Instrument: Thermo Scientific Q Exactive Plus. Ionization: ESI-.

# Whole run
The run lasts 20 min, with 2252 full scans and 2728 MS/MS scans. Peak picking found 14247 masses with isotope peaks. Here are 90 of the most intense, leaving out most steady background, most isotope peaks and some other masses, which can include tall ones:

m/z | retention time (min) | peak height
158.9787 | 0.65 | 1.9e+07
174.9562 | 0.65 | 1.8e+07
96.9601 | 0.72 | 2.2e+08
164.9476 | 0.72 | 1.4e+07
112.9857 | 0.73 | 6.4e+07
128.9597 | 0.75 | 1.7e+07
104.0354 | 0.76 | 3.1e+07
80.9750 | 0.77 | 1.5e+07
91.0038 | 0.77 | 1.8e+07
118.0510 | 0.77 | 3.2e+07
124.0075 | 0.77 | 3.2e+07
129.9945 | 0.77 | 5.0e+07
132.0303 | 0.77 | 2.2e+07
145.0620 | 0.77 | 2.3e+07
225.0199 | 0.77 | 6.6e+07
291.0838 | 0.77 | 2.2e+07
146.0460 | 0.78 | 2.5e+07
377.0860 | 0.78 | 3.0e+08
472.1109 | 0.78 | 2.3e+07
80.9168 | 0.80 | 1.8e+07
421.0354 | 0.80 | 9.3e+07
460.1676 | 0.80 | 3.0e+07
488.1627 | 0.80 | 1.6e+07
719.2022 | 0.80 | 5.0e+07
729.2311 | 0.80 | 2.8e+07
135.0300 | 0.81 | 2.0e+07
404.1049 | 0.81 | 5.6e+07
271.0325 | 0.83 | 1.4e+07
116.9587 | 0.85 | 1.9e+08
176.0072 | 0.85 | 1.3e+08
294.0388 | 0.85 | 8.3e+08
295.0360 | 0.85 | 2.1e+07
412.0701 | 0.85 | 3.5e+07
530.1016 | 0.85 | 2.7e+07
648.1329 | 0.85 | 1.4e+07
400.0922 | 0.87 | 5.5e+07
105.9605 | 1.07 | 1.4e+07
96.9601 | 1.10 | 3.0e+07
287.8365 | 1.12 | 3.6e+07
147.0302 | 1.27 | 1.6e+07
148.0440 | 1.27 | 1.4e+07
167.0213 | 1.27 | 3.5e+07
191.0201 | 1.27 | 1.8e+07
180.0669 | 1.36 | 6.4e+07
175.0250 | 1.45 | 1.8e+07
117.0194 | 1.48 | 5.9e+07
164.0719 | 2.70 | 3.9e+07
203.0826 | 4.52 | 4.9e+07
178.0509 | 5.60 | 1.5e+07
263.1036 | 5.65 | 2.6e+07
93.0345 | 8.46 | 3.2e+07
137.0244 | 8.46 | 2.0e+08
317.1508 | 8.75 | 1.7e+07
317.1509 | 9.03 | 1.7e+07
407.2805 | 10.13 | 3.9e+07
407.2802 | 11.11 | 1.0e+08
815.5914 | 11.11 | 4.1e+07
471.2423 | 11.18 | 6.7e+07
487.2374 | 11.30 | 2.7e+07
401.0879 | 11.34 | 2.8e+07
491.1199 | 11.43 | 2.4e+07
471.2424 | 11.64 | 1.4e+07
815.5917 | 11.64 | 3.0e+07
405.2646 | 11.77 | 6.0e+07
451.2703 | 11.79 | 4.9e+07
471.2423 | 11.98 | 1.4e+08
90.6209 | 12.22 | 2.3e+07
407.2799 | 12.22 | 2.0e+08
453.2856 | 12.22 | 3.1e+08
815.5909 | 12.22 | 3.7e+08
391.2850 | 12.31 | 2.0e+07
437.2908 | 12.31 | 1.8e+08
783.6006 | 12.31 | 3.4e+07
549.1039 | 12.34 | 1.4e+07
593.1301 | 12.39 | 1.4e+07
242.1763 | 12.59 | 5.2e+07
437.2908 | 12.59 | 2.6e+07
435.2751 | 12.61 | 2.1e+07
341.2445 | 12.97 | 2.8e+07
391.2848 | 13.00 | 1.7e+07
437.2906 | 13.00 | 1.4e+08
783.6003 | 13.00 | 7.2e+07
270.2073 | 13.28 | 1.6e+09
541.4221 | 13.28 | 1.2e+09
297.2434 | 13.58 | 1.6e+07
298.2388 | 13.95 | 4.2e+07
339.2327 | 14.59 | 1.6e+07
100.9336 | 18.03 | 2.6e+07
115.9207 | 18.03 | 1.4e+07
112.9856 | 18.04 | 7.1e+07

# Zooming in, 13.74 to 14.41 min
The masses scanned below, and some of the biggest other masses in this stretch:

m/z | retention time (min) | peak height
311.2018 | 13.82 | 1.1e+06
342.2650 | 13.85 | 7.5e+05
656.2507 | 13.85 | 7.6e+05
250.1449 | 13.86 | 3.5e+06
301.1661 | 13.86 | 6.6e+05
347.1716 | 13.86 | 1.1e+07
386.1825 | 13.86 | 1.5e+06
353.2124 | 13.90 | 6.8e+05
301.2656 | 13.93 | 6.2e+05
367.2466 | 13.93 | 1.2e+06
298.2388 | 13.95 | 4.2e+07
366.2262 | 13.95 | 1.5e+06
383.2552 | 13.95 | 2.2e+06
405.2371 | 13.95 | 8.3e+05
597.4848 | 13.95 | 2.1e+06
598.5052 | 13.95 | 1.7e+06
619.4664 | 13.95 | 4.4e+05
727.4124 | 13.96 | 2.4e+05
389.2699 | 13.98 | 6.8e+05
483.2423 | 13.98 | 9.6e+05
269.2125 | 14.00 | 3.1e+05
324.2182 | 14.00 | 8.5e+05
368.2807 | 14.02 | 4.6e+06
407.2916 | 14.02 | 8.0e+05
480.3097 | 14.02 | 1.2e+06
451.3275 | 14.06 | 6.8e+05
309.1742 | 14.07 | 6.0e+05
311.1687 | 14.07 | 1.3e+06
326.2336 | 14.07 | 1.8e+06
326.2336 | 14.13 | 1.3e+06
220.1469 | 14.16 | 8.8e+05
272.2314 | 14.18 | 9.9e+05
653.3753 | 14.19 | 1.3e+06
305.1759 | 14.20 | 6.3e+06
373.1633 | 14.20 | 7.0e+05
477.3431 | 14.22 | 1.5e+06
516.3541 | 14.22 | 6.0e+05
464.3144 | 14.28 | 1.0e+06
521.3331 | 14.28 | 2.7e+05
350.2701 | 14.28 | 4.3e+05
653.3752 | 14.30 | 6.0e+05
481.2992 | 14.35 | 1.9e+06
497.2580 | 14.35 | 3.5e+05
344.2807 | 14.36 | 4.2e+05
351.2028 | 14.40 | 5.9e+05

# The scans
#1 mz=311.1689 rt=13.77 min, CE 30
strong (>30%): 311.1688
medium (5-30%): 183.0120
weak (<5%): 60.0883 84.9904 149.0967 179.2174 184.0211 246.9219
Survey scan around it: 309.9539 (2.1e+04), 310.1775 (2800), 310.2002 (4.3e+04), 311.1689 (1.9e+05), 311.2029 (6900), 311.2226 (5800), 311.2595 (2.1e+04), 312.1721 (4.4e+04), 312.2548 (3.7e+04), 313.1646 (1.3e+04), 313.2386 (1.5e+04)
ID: Ion C17H27O3S-, likely [M-H]- of C17H28O3S; structure open.
Chance of each structure for C17H28O3S [M-H]-: 4-undecan-3-ylbenzenesulfonic acid, CCCCCCCCC(CC)c1ccc(S(=O)(=O)O)cc1: 0.27; C11-LAS, CCCCCCC(CCCC)c1ccc(S(=O)(=O)O)cc1: 0.17; 4-undecylbenzenesulfonic acid, CCCCCCCCCCCc1ccc(S(=O)(=O)O)cc1: 0.14; 4-undecan-2-ylbenzenesulfonic acid, CCCCCCCCCC(C)c1ccc(S(=O)(=O)O)cc1: 0.05; something else: 0.37
Peak assignments: 149.0967 = C10H13O-; 183.0120 = C8H7O3S-; 311.1688 = C17H27O3S- (precursor)

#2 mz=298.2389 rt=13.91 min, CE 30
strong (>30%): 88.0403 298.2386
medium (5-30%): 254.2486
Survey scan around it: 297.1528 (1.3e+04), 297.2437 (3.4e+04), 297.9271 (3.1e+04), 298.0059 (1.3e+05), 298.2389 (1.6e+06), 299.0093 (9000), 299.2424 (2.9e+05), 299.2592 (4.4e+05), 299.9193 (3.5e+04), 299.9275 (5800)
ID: Tentatively Ala-C14:0, CCCCCCCCCCCCCC(=O)NC(C)C(=O)O or a related isomer (C17H33NO3, [M-H]-). Likely class: Carboxylic acids and derivatives.
Chance of each structure for C17H33NO3 [M-H]-: Ala-C14:0, CCCCCCCCCCCCCC(=O)NC(C)C(=O)O: 0.42; 2-[methyl(tetradecanoyl)amino]acetic acid, CCCCCCCCCCCCCC(=O)N(C)CC(=O)O: 0.27; something else: 0.31
Peak assignments: 88.0403 = C3H6NO2-; 254.2486 = C16H32NO- (loss of CO2); 298.2386 = C17H32NO3- (precursor)

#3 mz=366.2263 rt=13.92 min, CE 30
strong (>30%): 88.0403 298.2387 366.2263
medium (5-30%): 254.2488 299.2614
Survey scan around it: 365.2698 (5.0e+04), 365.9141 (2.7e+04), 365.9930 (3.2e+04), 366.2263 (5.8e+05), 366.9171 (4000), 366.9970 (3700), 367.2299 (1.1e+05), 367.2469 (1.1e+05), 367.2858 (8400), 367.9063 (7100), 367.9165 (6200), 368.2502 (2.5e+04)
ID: Comes out with scan 2, and the two masses fit one molecule, C17H33NO3, as [M-H]- there and [M-H+HCOONa]- here. So this ion is probably C18H33NNaO5-.
Peak assignments: 88.0403 = C3H6NO2-; 254.2488 = C16H32NO-; 298.2387 = C17H32NO3- (loss of CHNaO2); 366.2263 = C18H33NNaO5- (precursor)

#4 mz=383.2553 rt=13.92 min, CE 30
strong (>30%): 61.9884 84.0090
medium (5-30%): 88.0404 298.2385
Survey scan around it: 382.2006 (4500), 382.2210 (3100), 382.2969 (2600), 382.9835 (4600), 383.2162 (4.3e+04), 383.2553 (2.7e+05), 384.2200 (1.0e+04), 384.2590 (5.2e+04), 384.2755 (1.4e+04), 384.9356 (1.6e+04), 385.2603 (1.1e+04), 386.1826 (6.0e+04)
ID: Tentative composition C20H35N2O5-.
Peak assignments: 84.0090 = C3H2NO2-; 88.0404 = C3H6NO2-; 298.2385 = C17H32NO3- (loss of C3H3NO2)

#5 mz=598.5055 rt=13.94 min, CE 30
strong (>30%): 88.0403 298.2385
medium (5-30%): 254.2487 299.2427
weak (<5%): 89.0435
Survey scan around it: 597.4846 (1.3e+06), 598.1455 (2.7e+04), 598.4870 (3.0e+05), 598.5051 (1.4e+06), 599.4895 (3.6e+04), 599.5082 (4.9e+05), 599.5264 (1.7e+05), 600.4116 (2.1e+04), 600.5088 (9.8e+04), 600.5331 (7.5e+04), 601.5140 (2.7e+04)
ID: Tentative composition C35H68NO6-.
Peak assignments: 88.0403 = C3H6NO2-; 254.2487 = C16H32NO-; 298.2385 = C17H32NO3-

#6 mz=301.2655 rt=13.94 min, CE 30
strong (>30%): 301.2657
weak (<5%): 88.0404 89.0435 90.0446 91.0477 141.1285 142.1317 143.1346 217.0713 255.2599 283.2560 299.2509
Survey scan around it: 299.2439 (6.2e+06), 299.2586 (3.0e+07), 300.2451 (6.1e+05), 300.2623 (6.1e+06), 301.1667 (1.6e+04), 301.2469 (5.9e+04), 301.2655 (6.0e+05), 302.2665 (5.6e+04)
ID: Losses from the precursor: CH2O2 to 255.2599.

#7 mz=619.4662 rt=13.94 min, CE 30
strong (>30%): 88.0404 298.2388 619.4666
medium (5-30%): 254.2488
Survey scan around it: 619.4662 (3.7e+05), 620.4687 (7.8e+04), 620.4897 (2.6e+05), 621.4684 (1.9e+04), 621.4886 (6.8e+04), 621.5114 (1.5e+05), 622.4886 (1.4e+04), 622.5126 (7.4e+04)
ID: Comes out with scan 2, and together they fit one molecule, C17H33NO3, as [M-H]- there and [2M+Na-2H]- here. From this scan alone: Candidate ion formulas, none certain: C31H63N4O8- 0.13.

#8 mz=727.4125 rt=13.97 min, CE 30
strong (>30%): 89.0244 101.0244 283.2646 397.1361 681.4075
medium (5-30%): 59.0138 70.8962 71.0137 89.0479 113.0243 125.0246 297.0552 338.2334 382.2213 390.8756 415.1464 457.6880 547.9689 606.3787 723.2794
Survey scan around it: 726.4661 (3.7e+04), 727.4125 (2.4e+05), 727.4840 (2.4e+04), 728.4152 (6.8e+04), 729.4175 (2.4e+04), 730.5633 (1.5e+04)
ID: Ion formula C34H63O16-; adduct and structure open.
Peak assignments: 59.0138 = C2H3O2-; 71.0137 = C3H3O2-; 89.0244 = C3H5O3-; 101.0244 = C4H5O3-; 113.0243 = C5H5O3-; 125.0246 = C6H5O3-; 283.2646 = C18H35O2-; 397.1361 = C15H25O12-; 415.1464 = C15H27O13-; 681.4075 = C33H61O14- (loss of CH2O2)

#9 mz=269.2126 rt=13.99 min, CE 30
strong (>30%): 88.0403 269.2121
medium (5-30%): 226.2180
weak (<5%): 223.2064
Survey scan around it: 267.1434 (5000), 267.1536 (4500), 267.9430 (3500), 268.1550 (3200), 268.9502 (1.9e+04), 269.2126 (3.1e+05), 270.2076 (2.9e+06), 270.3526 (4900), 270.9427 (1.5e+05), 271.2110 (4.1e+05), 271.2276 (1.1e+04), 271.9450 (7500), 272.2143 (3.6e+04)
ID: Tentative composition C16H29O3-. Much of the strong signal is not assigned to this ion.

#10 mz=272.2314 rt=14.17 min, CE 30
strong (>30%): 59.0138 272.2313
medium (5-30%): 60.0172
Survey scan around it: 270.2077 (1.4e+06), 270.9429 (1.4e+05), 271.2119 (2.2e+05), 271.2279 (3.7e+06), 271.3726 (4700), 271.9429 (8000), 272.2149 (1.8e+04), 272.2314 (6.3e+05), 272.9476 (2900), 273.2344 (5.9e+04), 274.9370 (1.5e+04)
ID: Ion formula C16H31O3-; adduct and structure open. Likely class: Fatty Acyls. The selected precursor is its M+1 isotope peak.

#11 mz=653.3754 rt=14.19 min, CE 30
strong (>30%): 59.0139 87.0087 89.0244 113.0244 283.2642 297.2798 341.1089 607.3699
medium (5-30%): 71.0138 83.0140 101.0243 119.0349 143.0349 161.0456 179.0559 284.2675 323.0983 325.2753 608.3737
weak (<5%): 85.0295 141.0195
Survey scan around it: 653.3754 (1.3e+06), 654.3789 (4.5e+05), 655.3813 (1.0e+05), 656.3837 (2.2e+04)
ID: Ion formula C31H57O14-; adduct and structure open.
Peak assignments: 59.0139 = C2H3O2-; 71.0138 = C3H3O2-; 83.0140 = C4H3O2-; 85.0295 = C4H5O2-; 87.0087 = C3H3O3-; 89.0244 = C3H5O3-; 101.0243 = C4H5O3-; 113.0244 = C5H5O3-; 119.0349 = C4H7O4-; 141.0195 = C6H5O4-; 143.0349 = C6H7O4-; 161.0456 = C6H9O5-; 179.0559 = C6H11O6-; 283.2642 = C18H35O2-; 297.2798 = C19H37O2-; 323.0983 = C12H19O10-; 325.2753 = C20H37O3-; 341.1089 = C12H21O11-; 607.3699 = C30H55O12- (loss of CH2O2)

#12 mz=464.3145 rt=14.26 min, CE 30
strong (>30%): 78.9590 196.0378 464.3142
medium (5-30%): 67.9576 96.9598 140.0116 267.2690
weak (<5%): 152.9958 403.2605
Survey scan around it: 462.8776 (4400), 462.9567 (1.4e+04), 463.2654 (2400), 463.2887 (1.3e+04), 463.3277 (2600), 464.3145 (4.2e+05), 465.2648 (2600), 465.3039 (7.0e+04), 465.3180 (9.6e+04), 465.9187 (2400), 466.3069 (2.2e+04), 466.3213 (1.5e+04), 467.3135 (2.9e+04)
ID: Ion formula C23H47NO6P-; adduct and structure open.
Peak assignments: 78.9590 = O3P-; 140.0116 = C2H7NO4P-; 152.9958 = C3H6O5P-; 196.0378 = C5H11NO5P-; 267.2690 = C18H35O-; 403.2605 = C21H40O5P- (loss of C2H7NO); 464.3142 = C23H47NO6P- (precursor)

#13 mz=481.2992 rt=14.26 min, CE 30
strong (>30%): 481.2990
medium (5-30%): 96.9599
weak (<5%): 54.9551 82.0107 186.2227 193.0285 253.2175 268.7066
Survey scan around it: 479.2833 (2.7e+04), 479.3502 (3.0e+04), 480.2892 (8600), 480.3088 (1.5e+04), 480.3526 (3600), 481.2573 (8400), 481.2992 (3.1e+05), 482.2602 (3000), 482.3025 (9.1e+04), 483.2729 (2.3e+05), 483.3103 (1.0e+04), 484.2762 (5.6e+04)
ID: Ion C27H45O5S-, likely [M-H]- of C27H46O5S; structure open.
Chance of each structure for C27H46O5S [M-H]-: larsucosterol, CC(CCCC(C)(C)O)C1CCC2C3CC=C4CC(OS(=O)(=O)O)CCC4(C)C3CCC12C: 0.44; hydroxycholesterol 24-sulfate, CC(C)C(CCC(C)C1CCC2C3CC=C4CC(O)CCC4(C)C3CCC12C)OS(=O)(=O)O: 0.07; hydroxycholesterol 3-sulfate, CC(C)C(O)CCC(C)C1CCC2C3CC=C4CC(OS(=O)(=O)O)CCC4(C)C3CCC12C: 0.05; CC(C)CCCC(C)C1CCC2C3CC=C4CC(O)(OS(=O)(=O)O)CCC4(C)C3CCC12C: 0.03; something else: 0.41
Peak assignments: 96.9599 = HO4S-; 253.2175 = C16H29O2-; 481.2990 = C27H45O5S- (precursor)

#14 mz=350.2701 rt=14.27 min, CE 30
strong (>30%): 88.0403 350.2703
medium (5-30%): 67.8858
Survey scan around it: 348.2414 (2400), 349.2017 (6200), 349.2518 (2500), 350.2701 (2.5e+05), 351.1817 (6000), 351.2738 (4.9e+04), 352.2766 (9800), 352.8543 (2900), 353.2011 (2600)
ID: Probably FA 18:2 amide of alanine, C21H37NO3, as [M-H]-.
Peak assignments: 88.0403 = C3H6NO2-; 350.2703 = C21H36NO3- (precursor)

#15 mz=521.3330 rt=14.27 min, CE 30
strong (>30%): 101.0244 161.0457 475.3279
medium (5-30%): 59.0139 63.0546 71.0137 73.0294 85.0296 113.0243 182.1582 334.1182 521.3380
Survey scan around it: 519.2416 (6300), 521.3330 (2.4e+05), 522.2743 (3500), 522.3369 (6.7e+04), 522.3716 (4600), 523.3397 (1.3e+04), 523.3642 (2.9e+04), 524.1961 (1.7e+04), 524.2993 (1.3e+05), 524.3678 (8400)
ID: Ion formula C26H49O10-; adduct and structure open.
Peak assignments: 59.0139 = C2H3O2-; 71.0137 = C3H3O2-; 73.0294 = C3H5O2-; 85.0296 = C4H5O2-; 101.0244 = C4H5O3-; 113.0243 = C5H5O3-; 161.0457 = C6H9O5-; 475.3279 = C25H47O8- (loss of CH2O2); 521.3380 = C26H49O10- (precursor)

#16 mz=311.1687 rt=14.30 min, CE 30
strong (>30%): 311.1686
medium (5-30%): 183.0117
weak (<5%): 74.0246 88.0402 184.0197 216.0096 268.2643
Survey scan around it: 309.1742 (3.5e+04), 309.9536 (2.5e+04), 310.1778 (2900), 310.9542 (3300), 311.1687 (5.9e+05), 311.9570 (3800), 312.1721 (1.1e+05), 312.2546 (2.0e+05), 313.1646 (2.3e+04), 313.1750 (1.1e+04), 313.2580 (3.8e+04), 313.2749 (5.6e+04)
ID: Ion C17H27O3S-, likely [M-H]- of C17H28O3S; structure open.
Chance of each structure for C17H28O3S [M-H]-: 4-undecylbenzenesulfonic acid, CCCCCCCCCCCc1ccc(S(=O)(=O)O)cc1: 0.11; 4-undecan-3-ylbenzenesulfonic acid, CCCCCCCCC(CC)c1ccc(S(=O)(=O)O)cc1: 0.08; 4-undecan-4-ylbenzenesulfonic acid, CCCCCCCC(CCC)c1ccc(S(=O)(=O)O)cc1 (in silico): 0.03; something else: 0.78
Peak assignments: 183.0117 = C8H7O3S-; 184.0197 = C8H8O3S-•; 311.1686 = C17H27O3S- (precursor)

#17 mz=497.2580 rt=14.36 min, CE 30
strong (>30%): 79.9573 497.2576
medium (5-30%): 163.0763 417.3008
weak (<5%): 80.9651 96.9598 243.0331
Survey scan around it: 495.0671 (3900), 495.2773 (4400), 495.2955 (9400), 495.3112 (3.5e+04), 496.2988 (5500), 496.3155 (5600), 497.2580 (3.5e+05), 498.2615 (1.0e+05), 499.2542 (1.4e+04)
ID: Ion C26H41O7S-, likely [M-H]- of C26H42O7S; structure open.
Chance of each structure for C26H42O7S [M-H]-: Cc1c(C)c2c(c(C)c1OS(=O)(=O)O)CCC(C)(CCCC(C)CCCC(C)CCC(=O)O)O2 (in silico): 0.21; something else: 0.79
Peak assignments: 80.9651 = HO3S-; 96.9598 = HO4S-; 163.0763 = C10H11O2-; 243.0331 = C10H11O5S-; 417.3008 = C26H41O4- (loss of SO3); 497.2576 = C26H41O7S- (precursor)

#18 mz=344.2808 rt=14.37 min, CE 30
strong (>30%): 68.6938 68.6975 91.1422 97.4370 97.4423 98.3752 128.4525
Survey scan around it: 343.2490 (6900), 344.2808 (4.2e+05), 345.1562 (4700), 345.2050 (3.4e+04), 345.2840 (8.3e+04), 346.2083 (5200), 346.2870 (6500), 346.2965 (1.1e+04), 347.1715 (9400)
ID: Tentative composition C19H38NO4-. This scan alone may not settle the call. Much of the strong signal is not assigned to this ion.

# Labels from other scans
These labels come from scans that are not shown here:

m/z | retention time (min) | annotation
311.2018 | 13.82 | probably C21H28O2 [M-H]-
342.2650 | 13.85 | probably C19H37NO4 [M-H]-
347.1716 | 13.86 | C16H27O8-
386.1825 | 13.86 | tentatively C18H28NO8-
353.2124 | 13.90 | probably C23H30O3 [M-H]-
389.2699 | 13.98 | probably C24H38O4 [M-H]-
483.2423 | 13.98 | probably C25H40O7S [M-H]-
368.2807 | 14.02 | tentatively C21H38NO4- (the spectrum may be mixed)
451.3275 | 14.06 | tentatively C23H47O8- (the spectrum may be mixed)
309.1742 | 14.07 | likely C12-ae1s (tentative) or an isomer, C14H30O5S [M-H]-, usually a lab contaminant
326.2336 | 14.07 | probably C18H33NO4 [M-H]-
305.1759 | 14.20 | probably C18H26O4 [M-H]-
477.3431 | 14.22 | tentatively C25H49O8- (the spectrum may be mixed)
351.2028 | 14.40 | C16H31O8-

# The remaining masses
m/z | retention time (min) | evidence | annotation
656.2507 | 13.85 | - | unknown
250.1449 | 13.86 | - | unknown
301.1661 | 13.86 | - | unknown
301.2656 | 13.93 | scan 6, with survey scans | probably an isotope peak of 299.2588
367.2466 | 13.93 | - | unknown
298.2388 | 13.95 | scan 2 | tentatively Ala-C14:0 or an isomer, C17H33NO3 [M-H]-
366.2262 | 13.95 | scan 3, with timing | probably [M-H+HCOONa]- of the molecule that gives 298.2388 (tentatively Ala-C14:0 or an isomer)
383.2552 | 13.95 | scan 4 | tentatively C20H35N2O5-
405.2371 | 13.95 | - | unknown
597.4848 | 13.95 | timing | probably [2M-H]- of the molecule that gives 298.2388 (tentatively Ala-C14:0 or an isomer)
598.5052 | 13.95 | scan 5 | tentatively C35H68NO6-
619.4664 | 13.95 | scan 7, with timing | probably [2M+Na-2H]- of the molecule that gives 298.2388 (tentatively Ala-C14:0 or an isomer)
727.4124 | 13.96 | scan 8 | C34H63O16-
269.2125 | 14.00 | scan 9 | tentatively C16H29O3- (the spectrum may be mixed)
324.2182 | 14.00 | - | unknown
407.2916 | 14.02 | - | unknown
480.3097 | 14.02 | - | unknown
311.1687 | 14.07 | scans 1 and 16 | probably C17H28O3S [M-H]-
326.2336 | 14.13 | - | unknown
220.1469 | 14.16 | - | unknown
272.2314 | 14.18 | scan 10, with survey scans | probably an isotope peak of 271.2279
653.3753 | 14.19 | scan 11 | C31H57O14-
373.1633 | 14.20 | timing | probably [M-H+HCOONa]- of the molecule that gives 305.1759 (C18H26O4)
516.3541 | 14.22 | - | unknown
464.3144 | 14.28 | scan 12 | C23H47NO6P-
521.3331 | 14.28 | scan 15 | C26H49O10-
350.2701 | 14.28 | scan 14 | likely FA 18:2 amide of alanine, C21H37NO3 [M-H]-
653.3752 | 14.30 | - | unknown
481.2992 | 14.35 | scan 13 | probably C27H46O5S [M-H]-
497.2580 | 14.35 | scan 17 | probably C26H42O7S [M-H]-
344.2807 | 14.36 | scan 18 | tentatively C19H38NO4- (the spectrum may be mixed)

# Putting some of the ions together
- At 13.95 min, 4 masses probably come from one molecule, tentatively Ala-C14:0 or an isomer (C17H33NO3): 298.2388 [M-H]-, 366.2262 [M-H+HCOONa]-, 597.4848 [2M-H]- and 619.4664 [2M+Na-2H]-.
- At 14.20 min, 2 masses probably come from one molecule, C18H26O4: 305.1759 [M-H]- and 373.1633 [M-H+HCOONa]-.